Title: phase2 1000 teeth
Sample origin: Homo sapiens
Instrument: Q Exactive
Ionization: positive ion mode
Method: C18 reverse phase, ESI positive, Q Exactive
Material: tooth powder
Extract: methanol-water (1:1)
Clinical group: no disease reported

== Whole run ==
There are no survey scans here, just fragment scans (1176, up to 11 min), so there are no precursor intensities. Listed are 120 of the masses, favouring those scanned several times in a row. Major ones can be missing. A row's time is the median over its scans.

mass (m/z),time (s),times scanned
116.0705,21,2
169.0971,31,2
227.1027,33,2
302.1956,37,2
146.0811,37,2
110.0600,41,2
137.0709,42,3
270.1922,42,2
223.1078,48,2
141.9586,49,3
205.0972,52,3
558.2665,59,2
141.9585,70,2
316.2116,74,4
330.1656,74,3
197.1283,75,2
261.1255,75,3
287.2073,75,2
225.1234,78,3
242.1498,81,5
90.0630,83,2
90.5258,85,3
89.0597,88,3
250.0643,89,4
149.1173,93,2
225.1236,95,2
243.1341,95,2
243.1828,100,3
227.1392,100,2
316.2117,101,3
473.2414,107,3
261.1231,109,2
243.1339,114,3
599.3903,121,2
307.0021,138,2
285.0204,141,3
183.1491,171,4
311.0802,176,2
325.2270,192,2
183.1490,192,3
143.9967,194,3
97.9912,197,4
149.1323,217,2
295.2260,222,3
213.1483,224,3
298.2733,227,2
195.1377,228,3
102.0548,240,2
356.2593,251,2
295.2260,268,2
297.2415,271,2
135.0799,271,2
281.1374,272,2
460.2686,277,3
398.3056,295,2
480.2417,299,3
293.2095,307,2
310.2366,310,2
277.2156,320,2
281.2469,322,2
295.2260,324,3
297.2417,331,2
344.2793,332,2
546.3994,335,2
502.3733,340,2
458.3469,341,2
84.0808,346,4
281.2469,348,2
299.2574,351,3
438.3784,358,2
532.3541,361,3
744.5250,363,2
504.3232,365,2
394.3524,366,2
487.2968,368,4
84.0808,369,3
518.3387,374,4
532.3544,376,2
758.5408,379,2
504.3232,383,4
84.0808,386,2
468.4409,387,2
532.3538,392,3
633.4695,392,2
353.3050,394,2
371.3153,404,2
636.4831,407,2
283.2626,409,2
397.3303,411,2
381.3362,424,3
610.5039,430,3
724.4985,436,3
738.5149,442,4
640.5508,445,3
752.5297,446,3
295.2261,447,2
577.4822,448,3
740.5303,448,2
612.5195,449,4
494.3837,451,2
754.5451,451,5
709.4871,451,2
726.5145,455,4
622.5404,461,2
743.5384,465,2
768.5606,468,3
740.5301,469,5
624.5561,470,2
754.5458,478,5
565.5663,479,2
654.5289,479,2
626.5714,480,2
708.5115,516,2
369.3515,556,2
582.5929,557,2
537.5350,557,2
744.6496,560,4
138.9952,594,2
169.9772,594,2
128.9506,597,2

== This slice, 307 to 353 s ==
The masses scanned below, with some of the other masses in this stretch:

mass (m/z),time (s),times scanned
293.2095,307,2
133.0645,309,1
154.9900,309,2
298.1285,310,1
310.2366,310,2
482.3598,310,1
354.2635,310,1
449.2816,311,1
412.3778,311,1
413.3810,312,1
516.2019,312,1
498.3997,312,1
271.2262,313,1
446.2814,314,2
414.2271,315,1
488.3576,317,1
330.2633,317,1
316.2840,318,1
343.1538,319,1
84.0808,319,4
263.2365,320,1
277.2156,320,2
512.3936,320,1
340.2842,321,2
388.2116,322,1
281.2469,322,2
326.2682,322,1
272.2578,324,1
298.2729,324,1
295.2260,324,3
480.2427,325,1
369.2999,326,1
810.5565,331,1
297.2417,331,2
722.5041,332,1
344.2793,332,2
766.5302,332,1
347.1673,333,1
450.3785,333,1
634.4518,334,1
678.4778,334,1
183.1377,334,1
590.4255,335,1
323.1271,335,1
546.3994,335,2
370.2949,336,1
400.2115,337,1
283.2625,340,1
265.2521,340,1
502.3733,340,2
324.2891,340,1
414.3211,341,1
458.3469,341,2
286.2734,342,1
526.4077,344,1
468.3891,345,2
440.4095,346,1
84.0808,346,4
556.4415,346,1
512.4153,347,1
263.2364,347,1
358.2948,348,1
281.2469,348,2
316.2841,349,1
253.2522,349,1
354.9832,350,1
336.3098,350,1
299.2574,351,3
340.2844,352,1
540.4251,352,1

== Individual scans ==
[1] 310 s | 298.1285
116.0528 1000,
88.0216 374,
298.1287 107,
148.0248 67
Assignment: Fragment formulas: 116.0528 C5H10NS+, 88.0216 C3H6NS+. Best ion formula, uncertain: C15H24NOS2+.

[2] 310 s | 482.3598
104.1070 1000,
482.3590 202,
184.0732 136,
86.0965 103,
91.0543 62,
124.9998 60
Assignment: Likely the lipid LPC O-16:0 (C24H52NO6P, [M+H]+).

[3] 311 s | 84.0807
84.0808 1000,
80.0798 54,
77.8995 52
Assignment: Best ion formula, uncertain: C5H10N+. This scan alone may not settle the call.

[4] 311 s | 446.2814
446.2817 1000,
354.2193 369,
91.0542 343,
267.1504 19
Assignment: [M]+ of C27H41ClNO2; best candidate, uncertain: Strepthonium A, CC(C)(C)CC(C)(C)c1ccc(OCCOCC[N+](C)(C)Cc2ccccc2)c(Cl)c1. Likely class: Benzene and substituted derivatives.
Possible structures for C27H41ClNO2 [M]+ (probability):
- Strepthonium A, CC(C)(C)CC(C)(C)c1ccc(OCCOCC[N+](C)(C)Cc2ccccc2)c(Cl)c1, p=0.65
- not listed, p=0.35

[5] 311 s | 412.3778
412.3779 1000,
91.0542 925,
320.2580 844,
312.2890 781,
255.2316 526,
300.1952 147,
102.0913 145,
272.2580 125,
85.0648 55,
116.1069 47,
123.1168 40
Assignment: C25H50NO3+; most likely C25H49NO3 as [M+H]+. No structure assigned. Likely class: Fatty Acyls. This scan alone may not settle the call.
Possible structures for C25H49NO3 [M+H]+ (probability):
- CCCCCCCCCCCCCC(=O)OCCN1C(C)(C)CC(O)CC1(C)C (in silico), p=0.16
- not listed, p=0.84

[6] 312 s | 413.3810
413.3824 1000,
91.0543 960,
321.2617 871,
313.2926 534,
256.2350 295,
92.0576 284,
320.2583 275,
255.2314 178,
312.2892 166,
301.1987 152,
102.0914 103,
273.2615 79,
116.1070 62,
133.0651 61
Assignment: Best ion formula, uncertain: C25H50NO3+. The selected precursor is its M+1 isotope peak.

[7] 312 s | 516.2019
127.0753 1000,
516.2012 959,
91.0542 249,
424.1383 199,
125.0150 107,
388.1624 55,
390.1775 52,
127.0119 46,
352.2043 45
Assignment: Low-mass fragments fit 127.0753 C7H11O2+, 91.0542 C7H7+.

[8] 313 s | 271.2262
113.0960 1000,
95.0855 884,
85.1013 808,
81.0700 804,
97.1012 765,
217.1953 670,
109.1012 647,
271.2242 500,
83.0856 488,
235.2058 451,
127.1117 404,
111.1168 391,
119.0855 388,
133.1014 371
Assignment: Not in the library, but it fragments like 12-Hydroxy lauric acid (O=C(O)CCCCCCCCCCCO) offset by +54.0470 = +C4H6. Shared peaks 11, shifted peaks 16. Ion C16H31O3+, neutral C16H30O3. The scaffold is a hypothesis.

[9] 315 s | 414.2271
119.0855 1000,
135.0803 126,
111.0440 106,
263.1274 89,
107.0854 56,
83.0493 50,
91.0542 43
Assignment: Composition C24H32NO5+; not identified further.

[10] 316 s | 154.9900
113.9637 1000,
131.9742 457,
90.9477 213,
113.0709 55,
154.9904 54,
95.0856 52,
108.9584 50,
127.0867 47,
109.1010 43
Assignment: Likely inorganic or metal-containing ion.

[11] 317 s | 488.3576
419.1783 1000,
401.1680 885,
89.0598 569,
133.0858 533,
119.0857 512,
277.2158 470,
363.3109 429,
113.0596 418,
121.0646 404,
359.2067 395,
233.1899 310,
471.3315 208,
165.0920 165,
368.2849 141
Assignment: Composition C26H50NO7+; not identified further. Likely class: Benzene and substituted derivatives.

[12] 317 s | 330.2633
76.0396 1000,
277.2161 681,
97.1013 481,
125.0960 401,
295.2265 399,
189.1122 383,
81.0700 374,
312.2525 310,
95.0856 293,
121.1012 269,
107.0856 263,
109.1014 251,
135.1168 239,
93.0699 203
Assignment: Assigned product ions: 277.2161 C18H29O2+, 97.1013 C7H13+, 76.0396 C2H6NO2+. C18H36NO4+; most likely C18H35NO4 as [M+H]+. No structure assigned.
Possible structures for C18H35NO4 [M+H]+ (probability):
- 3-hydroxyhexadecanoyl glycine, CCCCCCCCCCCCCC(O)CC(=O)NCC(=O)O, p=0.13
- CCCCCCC(O)CCCCCCCCC(=O)NCC(=O)O (in silico), p=0.06
- O=C(O)CNC(=O)CCCCCCCCCCCCCCCO (in silico), p=0.05
- CCCCCCCC(O)CCCCCCCC(=O)NCC(=O)O (in silico), p=0.05
- not listed, p=0.71

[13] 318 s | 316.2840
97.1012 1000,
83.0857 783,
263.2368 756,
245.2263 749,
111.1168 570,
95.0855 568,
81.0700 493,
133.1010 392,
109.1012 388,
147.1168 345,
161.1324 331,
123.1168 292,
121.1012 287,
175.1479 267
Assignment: Assigned ions: 263.2368 C18H31O+, 245.2263 C18H29+, 111.1168 C8H15+, 97.1012 C7H13+, 95.0855 C7H11+, 83.0857 C6H11+. Composition C18H38NO3+; not identified further.
Possible structures for C18H34O3 [M+NH4]+ (probability):
- FA 18:1+1O, CCCCCCCCC1OC1CCCCCCCC(=O)O, p=0.50
- not listed, p=0.50

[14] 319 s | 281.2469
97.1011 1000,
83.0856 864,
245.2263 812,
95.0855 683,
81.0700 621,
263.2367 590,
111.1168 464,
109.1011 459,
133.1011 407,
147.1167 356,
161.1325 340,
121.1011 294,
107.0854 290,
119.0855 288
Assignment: Assigned product ions: 97.1011 C7H13+, 83.0856 C6H11+. Composition C18H33O2+; not identified further.

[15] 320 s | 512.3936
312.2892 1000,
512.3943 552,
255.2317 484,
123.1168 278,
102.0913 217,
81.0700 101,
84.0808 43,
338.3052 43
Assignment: Peaks explained: 312.2892 C19H38NO2+, 255.2317 C16H31O2+, 123.1168 C9H15+, 102.0913 C5H12NO+, 84.0808 C5H10N+, 81.0700 C6H9+. Best ion formula, uncertain: C29H54NO6+.

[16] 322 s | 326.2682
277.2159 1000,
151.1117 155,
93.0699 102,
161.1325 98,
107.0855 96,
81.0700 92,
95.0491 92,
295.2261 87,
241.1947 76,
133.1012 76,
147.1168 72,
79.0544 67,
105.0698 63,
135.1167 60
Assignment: Assigned product ions: 277.2159 C18H29O2+, 151.1117 C10H15O+. Composition C19H36NO3+; not identified further.

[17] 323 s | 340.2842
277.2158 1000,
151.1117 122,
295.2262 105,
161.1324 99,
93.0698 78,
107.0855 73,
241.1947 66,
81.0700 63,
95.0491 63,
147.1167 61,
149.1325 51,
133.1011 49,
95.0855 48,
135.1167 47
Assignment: C20H38NO3+; most likely C20H34O3 as [M+NH4]+. No structure assigned.

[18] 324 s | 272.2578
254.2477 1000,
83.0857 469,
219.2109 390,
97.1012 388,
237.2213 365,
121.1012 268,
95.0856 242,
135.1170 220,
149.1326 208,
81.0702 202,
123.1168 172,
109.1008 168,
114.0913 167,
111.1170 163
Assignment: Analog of 16-hydroxypalmitic acid (O=C(O)CCCCCCCCCCCCCCCO); mass difference -0.9840, +HN -O. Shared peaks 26, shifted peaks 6. That gives C16H33NO2 ([M+H]+). Probably O replaced by NH (such as acid to amide); the site is not known. The formula is firmer than the structure.

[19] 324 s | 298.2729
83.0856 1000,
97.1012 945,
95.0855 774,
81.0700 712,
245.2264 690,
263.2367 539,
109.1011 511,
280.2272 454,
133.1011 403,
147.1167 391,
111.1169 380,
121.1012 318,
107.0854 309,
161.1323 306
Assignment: Composition C18H36NO2+; not identified further. Likely class: Fatty Acyls.

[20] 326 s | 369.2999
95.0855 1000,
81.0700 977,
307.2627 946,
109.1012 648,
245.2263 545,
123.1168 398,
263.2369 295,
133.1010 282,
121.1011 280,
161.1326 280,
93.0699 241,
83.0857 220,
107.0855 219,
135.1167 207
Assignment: Level 3: related to MG 18:2, with +CH2 (+14.0157 Da). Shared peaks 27, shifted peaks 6. Likely C22H40O4, observed as [M+H]+. Suggests one more CH2 (methylated form or homolog). Treat the relationship as a lead only.

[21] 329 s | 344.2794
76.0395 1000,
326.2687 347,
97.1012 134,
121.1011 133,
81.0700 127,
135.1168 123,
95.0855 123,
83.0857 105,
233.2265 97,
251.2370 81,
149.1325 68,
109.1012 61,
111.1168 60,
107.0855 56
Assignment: Composition C19H38NO4+; not identified further. Likely class: Carboxylic acids and derivatives.

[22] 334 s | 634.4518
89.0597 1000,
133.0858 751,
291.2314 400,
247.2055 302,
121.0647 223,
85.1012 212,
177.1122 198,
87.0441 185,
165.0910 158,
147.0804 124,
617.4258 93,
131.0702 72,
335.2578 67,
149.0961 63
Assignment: [M+NH4]+ of Nonoxynol-9 (C33H60O10); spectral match. CCCCCCCCCc1ccc(OCCOCCOCCOCCOCCOCCOCCOCCOCCO)cc1. Class: Phenol ethers.

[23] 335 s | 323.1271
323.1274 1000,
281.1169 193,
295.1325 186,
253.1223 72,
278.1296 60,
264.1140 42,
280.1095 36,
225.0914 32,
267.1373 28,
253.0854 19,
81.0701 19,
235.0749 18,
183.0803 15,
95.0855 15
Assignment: Fragment formulas: 295.1325 C19H19O3+, 281.1169 C18H17O3+, 253.1223 C17H17O2+. Composition C20H19O4+; not identified further.

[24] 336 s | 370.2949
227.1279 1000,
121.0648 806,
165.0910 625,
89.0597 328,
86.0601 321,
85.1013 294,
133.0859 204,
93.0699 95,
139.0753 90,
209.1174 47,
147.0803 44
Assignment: Fragments: 227.1279 C12H19O4+, 165.0910 C10H13O2+, 121.0648 C8H9O+. Composition C21H40NO4+; not identified further. Likely class: Phenol ethers.

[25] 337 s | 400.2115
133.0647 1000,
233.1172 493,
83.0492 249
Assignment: Fragment formulas: 233.1172 C14H17O3+, 133.0647 C9H9O+. C23H30NO5+; most likely C23H26O5 as [M+NH4]+. No structure assigned. Likely class: Benzene and substituted derivatives.

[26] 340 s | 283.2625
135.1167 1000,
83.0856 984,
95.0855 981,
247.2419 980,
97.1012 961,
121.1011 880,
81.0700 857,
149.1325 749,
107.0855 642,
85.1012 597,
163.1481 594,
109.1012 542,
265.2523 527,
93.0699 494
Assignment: Composition C18H35O2+; not identified further.

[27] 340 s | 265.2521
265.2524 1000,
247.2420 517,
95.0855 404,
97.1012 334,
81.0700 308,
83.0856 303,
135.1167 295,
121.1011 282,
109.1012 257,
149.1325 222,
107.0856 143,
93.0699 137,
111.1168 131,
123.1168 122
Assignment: Composition C18H33O+; not identified further. Likely class: Fatty Acyls.

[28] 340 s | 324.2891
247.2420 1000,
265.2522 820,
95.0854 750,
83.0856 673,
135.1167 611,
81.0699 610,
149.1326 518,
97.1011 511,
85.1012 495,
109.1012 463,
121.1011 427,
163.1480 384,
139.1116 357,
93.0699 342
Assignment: Assigned product ions: 265.2522 C18H33O+, 247.2420 C18H31+. Composition C20H38NO2+; not identified further.

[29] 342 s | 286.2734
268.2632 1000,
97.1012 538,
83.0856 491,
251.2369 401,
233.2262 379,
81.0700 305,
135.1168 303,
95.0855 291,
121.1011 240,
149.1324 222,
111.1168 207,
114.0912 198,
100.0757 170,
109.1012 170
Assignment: Peaks explained: 268.2632 C17H34NO+, 251.2369 C17H31O+, 233.2262 C17H29+, 97.1012 C7H13+, 83.0856 C6H11+, 81.0700 C6H9+. Composition C17H36NO2+; not identified further. Likely class: Fatty Acyls.

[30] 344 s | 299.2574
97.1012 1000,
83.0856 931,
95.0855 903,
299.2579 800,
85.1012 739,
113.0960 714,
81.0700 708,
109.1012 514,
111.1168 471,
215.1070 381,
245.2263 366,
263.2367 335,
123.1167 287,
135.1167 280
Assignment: Composition C18H35O3+; not identified further.

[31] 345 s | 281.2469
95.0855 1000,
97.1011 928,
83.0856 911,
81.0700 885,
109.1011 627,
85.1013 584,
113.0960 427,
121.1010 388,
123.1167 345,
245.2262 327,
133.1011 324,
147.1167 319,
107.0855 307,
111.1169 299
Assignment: Composition C18H33O2+; not identified further. Likely class: Fatty Acyls.

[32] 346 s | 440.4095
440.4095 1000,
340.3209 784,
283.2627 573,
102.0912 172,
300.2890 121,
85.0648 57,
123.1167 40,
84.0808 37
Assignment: Assigned product ions: 340.3209 C21H42NO2+, 283.2627 C18H35O2+, 102.0912 C5H12NO+. C27H54NO3+; most likely C27H53NO3 as [M+H]+. No structure assigned.
Possible structures for C27H53NO3 [M+H]+ (probability):
- CCCCCCCCCCCCCCCC(=O)OCCN1C(C)(C)CC(O)CC1(C)C (in silico), p=0.20
- not listed, p=0.80

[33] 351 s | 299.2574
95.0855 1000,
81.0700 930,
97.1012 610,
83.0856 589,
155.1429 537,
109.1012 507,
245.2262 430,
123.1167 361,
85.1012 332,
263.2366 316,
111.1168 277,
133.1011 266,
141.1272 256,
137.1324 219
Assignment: Composition C18H35O3+; not identified further.

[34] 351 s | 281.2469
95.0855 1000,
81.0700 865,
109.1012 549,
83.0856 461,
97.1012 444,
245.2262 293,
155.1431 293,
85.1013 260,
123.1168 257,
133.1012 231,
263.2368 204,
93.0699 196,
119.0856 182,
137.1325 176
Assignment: Composition C18H33O2+; not identified further. Likely class: Fatty Acyls.

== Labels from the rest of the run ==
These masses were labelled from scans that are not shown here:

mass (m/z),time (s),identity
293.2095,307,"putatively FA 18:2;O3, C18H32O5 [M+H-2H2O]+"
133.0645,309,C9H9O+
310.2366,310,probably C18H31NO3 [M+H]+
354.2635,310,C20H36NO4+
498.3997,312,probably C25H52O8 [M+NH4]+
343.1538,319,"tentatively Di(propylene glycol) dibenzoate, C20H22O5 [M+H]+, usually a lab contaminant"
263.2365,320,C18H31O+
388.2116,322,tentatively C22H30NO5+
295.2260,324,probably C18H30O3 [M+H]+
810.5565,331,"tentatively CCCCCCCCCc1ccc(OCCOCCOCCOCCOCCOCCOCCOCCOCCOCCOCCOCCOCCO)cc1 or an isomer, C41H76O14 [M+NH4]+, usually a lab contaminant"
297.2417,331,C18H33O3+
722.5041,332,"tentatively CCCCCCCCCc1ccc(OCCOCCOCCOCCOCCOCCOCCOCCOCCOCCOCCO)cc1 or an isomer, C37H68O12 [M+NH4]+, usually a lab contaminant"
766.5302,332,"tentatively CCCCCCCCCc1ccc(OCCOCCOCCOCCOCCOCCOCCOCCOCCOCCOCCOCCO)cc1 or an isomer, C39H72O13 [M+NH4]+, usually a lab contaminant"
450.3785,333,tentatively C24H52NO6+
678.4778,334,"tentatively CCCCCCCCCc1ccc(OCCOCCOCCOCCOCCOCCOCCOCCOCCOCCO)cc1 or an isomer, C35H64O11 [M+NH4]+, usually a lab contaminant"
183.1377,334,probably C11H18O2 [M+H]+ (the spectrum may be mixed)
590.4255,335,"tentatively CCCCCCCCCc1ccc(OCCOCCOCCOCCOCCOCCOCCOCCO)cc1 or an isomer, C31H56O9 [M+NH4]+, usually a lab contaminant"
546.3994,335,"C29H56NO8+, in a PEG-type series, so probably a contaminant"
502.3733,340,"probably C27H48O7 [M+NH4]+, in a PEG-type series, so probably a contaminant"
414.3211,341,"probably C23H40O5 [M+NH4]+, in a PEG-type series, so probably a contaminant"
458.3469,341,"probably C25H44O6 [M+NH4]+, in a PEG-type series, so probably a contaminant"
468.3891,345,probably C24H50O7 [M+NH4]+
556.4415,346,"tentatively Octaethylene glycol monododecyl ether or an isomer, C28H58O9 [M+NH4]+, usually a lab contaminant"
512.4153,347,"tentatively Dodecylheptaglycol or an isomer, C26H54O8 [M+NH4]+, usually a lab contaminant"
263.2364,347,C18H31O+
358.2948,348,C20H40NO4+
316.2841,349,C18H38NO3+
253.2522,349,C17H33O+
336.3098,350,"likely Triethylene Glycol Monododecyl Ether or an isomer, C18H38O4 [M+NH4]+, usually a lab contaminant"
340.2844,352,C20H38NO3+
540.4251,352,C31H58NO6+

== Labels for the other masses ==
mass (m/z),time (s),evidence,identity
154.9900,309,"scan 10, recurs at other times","probably an inorganic or metal-containing ion (perhaps background, or a peak's tail)"
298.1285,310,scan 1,tentatively C15H24NOS2+
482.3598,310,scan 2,"likely LPC O-16:0, C24H52NO6P [M+H]+"
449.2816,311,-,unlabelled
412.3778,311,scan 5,probably C25H49NO3 [M+H]+
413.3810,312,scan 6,perhaps an isotope peak of C25H50NO3+
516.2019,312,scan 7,unlabelled
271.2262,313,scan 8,C16H31O3+
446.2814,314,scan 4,"tentatively Strepthonium A, C27H41ClNO2 [M]+"
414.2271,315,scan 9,C24H32NO5+
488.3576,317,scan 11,C26H50NO7+
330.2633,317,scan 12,probably C18H35NO4 [M+H]+
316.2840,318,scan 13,C18H38NO3+
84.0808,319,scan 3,tentatively C5H10N+
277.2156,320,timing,probably [M+H-H2O]+ of the molecule that gives 295.2260 (C18H30O3)
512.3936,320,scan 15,tentatively C29H54NO6+
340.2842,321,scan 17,probably C20H34O3 [M+NH4]+
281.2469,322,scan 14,C18H33O2+
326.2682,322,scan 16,"C19H36NO3+, in a PEG-type series, so probably a contaminant"
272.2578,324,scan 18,probably C16H33NO2 [M+H]+
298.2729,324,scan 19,C18H36NO2+
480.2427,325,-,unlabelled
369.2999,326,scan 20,probably C22H40O4 [M+H]+
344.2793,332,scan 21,C19H38NO4+
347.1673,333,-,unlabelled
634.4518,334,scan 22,"putatively Nonoxynol-9, C33H60O10 [M+NH4]+, usually a lab contaminant"
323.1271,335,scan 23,C20H19O4+
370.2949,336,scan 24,"C21H40NO4+, in a PEG-type series, so probably a contaminant"
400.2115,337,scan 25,probably C23H26O5 [M+NH4]+
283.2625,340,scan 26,C18H35O2+
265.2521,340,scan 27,C18H33O+
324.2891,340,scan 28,C20H38NO2+
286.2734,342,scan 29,C17H36NO2+
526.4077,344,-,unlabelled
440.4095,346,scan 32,probably C27H53NO3 [M+H]+
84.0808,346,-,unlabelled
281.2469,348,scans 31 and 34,C18H33O2+
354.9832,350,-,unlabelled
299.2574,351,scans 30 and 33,C18H35O3+

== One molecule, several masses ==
- At 324 s, 2 masses probably come from one molecule, C18H30O3: 295.2260 [M+H]+ and 277.2156 [M+H-H2O]+.